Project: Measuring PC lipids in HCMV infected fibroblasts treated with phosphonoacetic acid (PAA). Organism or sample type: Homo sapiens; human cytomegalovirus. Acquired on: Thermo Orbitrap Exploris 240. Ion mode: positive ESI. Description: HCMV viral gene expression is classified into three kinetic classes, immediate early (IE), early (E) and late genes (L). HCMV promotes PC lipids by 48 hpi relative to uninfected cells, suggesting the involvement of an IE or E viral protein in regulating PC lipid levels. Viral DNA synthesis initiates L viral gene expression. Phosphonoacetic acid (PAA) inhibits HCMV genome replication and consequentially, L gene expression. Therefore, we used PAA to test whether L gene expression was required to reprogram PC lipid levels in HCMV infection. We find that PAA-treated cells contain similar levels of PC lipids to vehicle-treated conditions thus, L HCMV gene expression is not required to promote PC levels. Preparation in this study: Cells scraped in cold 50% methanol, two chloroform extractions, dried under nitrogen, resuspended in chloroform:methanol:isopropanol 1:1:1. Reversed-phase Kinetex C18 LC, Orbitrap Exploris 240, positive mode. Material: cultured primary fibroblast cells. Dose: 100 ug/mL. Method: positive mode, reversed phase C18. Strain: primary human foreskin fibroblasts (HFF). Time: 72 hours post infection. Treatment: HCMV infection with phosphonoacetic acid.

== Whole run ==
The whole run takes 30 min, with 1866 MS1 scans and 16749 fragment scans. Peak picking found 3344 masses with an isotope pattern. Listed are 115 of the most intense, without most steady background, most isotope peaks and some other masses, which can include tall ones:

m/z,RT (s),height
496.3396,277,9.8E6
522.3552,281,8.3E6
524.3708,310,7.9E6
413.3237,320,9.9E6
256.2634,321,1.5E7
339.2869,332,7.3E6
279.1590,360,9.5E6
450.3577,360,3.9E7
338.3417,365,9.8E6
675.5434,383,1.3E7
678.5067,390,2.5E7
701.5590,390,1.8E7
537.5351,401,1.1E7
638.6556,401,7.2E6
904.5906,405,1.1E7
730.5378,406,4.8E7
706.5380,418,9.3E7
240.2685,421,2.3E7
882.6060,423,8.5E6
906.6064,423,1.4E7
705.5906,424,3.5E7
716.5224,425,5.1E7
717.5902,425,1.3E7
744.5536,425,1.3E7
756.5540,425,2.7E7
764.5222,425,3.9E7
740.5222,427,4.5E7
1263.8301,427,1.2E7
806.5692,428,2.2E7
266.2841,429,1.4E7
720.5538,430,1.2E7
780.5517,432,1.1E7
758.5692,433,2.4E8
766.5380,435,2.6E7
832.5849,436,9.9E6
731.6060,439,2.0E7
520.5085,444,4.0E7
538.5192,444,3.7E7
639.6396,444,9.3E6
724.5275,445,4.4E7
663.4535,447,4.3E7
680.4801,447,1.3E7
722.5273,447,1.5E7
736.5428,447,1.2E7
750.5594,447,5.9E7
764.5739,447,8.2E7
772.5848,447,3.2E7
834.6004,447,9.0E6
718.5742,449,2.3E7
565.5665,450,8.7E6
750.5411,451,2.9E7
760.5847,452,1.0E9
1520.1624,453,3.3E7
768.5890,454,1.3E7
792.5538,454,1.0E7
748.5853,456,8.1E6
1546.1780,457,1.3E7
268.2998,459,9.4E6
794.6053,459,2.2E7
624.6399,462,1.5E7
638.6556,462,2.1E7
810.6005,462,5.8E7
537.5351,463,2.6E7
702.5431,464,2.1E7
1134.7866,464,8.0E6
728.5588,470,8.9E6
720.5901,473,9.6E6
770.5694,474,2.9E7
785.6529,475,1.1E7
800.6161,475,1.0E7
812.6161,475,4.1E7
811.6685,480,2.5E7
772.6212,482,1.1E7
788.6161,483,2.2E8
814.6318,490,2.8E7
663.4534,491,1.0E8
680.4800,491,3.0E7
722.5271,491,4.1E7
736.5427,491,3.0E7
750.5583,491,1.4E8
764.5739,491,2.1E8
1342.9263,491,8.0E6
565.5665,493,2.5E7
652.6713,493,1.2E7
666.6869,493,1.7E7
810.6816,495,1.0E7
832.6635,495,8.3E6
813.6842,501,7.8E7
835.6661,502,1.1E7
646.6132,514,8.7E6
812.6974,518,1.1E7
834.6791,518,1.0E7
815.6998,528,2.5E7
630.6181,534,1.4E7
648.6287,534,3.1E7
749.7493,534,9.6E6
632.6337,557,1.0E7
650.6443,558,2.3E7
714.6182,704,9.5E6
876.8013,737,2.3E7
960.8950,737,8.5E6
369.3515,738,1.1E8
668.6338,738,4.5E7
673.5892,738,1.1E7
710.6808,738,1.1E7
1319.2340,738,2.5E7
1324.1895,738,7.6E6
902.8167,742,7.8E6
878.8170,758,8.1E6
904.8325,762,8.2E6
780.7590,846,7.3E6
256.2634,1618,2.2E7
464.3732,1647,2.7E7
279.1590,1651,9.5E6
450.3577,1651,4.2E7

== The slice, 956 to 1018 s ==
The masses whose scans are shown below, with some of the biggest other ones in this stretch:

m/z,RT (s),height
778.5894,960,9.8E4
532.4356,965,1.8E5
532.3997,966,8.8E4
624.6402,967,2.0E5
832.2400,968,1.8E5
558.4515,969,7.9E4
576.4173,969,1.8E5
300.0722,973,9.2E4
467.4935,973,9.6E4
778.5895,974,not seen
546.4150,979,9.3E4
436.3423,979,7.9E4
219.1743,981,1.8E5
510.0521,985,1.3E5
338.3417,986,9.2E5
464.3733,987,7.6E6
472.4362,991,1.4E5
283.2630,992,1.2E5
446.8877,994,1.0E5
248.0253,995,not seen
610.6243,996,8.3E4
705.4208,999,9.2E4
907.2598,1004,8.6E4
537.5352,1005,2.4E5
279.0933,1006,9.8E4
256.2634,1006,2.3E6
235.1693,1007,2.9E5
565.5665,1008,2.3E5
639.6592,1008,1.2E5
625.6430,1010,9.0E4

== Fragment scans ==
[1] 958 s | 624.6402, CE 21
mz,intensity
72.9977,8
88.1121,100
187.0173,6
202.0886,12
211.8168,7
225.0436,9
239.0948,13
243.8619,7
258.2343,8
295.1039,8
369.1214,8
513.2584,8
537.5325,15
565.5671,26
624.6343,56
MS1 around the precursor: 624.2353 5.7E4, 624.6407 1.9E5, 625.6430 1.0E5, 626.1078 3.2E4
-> Losses from the precursor: C3H9N to 565.5671. Formula candidates: C39H82N3O2+, score 0.10.

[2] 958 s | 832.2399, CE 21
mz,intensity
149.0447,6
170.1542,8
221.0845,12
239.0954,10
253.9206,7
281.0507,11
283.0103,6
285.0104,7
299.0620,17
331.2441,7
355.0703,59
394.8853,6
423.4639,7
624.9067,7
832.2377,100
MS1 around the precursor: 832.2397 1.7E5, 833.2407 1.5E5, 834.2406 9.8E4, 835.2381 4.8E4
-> No annotation.

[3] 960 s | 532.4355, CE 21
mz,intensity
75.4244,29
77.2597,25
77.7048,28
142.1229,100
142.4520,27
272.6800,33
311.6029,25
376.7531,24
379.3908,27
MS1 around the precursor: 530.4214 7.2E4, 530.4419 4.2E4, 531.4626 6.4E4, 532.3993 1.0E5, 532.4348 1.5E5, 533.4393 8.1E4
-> Best ion formula, uncertain: C33H58NO4+. This scan alone may not settle the call. Some main peaks are unassigned, so the spectrum may be mixed.

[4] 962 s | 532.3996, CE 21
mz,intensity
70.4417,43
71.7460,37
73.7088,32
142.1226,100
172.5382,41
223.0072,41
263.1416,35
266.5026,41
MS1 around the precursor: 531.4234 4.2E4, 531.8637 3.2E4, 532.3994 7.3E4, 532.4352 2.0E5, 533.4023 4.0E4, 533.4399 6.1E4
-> Best ion formula, uncertain: C32H54NO5+. This scan alone may not settle the call. Some main peaks are unassigned, so the spectrum may be mixed. The spectrum may be mixed.

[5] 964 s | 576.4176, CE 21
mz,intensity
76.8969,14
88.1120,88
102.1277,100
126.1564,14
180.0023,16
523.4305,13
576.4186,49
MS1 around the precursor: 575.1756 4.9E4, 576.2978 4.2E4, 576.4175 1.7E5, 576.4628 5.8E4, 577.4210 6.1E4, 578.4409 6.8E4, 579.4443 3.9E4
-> Not annotated.

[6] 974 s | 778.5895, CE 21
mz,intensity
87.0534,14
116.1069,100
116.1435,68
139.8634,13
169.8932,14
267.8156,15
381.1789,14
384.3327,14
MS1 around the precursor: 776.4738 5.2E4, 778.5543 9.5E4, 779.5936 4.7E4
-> No annotation.

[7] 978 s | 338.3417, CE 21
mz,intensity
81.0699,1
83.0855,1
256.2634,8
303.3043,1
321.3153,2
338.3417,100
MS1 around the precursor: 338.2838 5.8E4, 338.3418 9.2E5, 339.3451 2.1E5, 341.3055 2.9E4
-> Ion C22H44NO+, likely [M+H]+ of C22H43NO; structure open. Confidence 0.75.
Possible structures for C22H43NO [M+H]+ (probability):
  N-cyclohexylhexadecanamide, CCCCCCCCCCCCCCCC(=O)NC1CCCCC1: 11%
  other: 89%
Peaks:
  81.0699 C6H9+
  83.0855 C6H11+
  256.2634 C16H34NO+
  303.3043 C22H39+
  321.3153 C22H41O+
  338.3417 precursor

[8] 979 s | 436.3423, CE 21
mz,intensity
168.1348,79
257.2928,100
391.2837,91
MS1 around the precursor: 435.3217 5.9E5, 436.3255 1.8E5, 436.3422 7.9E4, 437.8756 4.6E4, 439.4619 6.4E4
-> Best ion formula, uncertain: C26H46NO4+. This ion alone may not settle the call. The spectrum may be mixed.

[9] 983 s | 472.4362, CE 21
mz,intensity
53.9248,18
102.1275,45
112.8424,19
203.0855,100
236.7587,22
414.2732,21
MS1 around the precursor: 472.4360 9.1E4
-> Formula candidates: C28H58NO4+, score 0.52.

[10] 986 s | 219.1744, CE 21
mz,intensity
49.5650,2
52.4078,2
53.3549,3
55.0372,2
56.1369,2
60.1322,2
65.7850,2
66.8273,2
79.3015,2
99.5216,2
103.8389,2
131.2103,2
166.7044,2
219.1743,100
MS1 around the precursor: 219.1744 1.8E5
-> Best ion formula, uncertain: C15H23O+. This scan alone may not settle the call.

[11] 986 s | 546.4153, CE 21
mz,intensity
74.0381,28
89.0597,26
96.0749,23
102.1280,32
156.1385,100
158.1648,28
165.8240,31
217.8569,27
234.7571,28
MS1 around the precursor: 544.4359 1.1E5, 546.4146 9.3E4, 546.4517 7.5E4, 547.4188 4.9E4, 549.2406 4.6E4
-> Unknown.

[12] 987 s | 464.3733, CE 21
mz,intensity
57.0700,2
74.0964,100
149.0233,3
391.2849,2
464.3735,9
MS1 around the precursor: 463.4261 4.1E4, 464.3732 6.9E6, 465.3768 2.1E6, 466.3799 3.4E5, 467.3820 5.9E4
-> Best ion formula, uncertain: C28H50NO4+. Confidence 0.78.
Peaks:
  74.0964 C4H12N+
  464.3735 precursor

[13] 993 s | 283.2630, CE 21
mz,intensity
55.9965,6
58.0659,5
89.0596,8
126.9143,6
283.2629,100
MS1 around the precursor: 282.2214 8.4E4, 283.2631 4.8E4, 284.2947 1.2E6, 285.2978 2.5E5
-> Composition C18H35O2+; not identified further. This scan alone may not settle the call.

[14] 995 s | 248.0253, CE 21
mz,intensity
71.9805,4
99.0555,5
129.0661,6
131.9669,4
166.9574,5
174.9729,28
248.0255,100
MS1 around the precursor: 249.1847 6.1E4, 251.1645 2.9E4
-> Ion C8H11ClN3O2S+, likely [M+H]+ of C8H10ClN3O2S; structure open. Confidence 0.72.
Peaks:
  99.0555 C4H7N2O+
  129.0661 C5H9N2O2+
  131.9669 C4H3ClNS+
  174.9729 C5H4ClN2OS+
  248.0255 precursor

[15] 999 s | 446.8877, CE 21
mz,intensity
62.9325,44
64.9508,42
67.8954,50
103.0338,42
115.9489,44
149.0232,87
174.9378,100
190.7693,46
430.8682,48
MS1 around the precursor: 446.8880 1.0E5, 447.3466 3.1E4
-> Likely inorganic or metal-containing ion. Confidence 0.65.

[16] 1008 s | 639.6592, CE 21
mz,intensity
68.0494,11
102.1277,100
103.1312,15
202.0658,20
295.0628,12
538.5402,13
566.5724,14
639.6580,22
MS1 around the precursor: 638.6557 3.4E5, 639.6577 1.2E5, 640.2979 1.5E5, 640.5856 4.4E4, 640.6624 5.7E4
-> Unknown. The spectrum may be mixed.

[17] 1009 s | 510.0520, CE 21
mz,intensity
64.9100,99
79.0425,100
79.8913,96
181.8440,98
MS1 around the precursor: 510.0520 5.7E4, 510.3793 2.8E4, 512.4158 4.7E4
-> Likely inorganic or metal-containing ion. Confidence 0.65.

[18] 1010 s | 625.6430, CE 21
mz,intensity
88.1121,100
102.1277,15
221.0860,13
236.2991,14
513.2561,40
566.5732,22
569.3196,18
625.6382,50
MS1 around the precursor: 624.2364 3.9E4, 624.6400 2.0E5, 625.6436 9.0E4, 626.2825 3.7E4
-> Unknown.

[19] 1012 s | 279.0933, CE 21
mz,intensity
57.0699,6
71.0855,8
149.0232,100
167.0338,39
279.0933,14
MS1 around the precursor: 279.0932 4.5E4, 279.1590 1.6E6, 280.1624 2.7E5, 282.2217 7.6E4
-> No confident match or formula. The spectrum may be mixed.

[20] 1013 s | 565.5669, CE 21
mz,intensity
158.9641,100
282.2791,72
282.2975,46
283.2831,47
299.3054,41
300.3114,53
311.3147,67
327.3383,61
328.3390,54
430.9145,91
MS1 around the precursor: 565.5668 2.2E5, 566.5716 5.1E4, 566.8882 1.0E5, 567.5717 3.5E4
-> Composition C36H73N2O2+; not identified further. Some main peaks are unassigned, so the spectrum may be mixed.

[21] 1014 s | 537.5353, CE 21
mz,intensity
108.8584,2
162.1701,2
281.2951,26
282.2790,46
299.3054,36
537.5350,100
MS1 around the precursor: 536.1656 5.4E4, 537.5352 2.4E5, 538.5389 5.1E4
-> [M+H]+ of C34H68N2O2; a weak lead is N-[2-(hexadecanoylamino)ethyl]hexadecanamide, CCCCCCCCCCCCCCCC(=O)NCCNC(=O)CCCCCCCCCCCCCCC or something close to it. Confidence 0.51.
Possible structures for C34H68N2O2 [M+H]+ (probability):
  N-[2-(hexadecanoylamino)ethyl]hexadecanamide, CCCCCCCCCCCCCCCC(=O)NCCNC(=O)CCCCCCCCCCCCCCC: 40%
  other: 60%
Peaks:
  281.2951 C18H37N2+
  282.2790 C18H36NO+
  299.3054 C18H39N2O+
  537.5350 precursor

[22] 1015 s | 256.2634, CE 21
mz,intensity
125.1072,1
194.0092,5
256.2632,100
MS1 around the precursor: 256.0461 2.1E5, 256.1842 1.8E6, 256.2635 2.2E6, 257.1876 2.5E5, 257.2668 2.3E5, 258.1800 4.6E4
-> Composition C16H34NO+; not identified further. May be an in-source fragment.

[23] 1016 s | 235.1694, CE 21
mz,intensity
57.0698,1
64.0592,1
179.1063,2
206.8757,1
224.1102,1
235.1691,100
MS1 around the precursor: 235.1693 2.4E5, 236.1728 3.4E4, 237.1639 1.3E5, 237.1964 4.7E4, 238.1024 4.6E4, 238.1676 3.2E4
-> Composition C15H23O2+; not identified further.

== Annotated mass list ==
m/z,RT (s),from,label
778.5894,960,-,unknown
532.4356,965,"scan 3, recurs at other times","tentatively C33H58NO4+ (the spectrum may be mixed) (perhaps background, or a peak's tail)"
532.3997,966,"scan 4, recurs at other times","tentatively C32H54NO5+ (the spectrum may be mixed) (perhaps background, or a peak's tail)"
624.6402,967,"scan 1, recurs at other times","unknown (perhaps background, or a peak's tail)"
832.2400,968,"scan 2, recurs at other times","unknown (perhaps background, or a peak's tail)"
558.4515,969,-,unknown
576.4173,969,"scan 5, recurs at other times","unknown (perhaps background, or a peak's tail)"
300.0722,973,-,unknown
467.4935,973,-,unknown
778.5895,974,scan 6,unknown
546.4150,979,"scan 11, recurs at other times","unknown (perhaps background, or a peak's tail)"
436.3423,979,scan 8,tentatively C26H46NO4+ (the spectrum may be mixed)
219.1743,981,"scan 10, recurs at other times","tentatively C15H23O+ (perhaps background, or a peak's tail)"
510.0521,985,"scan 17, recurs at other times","probably an inorganic or metal-containing ion (perhaps background, or a peak's tail)"
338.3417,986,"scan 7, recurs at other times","probably C22H43NO [M+H]+ (perhaps background, or a peak's tail)"
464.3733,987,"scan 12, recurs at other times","tentatively C28H50NO4+ (perhaps background, or a peak's tail)"
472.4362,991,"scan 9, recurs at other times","unknown (perhaps background, or a peak's tail)"
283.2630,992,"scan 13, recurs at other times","probably C18H35O2+ (perhaps background, or a peak's tail)"
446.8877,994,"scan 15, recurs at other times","probably an inorganic or metal-containing ion (perhaps background, or a peak's tail)"
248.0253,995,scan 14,"probably C8H10ClN3O2S [M+H]+ (not in the survey scan, so doubtful)"
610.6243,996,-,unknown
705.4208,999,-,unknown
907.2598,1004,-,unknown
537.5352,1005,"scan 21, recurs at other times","tentatively N-[2-(hexadecanoylamino)ethyl]hexadecanamide or an isomer, C34H68N2O2 [M+H]+, usually a lab contaminant (perhaps background, or a peak's tail)"
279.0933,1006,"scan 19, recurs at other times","unknown (perhaps background, or a peak's tail)"
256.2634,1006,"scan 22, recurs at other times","probably C16H34NO+ (perhaps background, or a peak's tail)"
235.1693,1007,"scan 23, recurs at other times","probably C15H23O2+ (perhaps background, or a peak's tail)"
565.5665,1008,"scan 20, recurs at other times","probably C36H73N2O2+ (the spectrum may be mixed) (perhaps background, or a peak's tail)"
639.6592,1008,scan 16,unknown
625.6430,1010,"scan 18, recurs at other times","unknown (perhaps background, or a peak's tail)"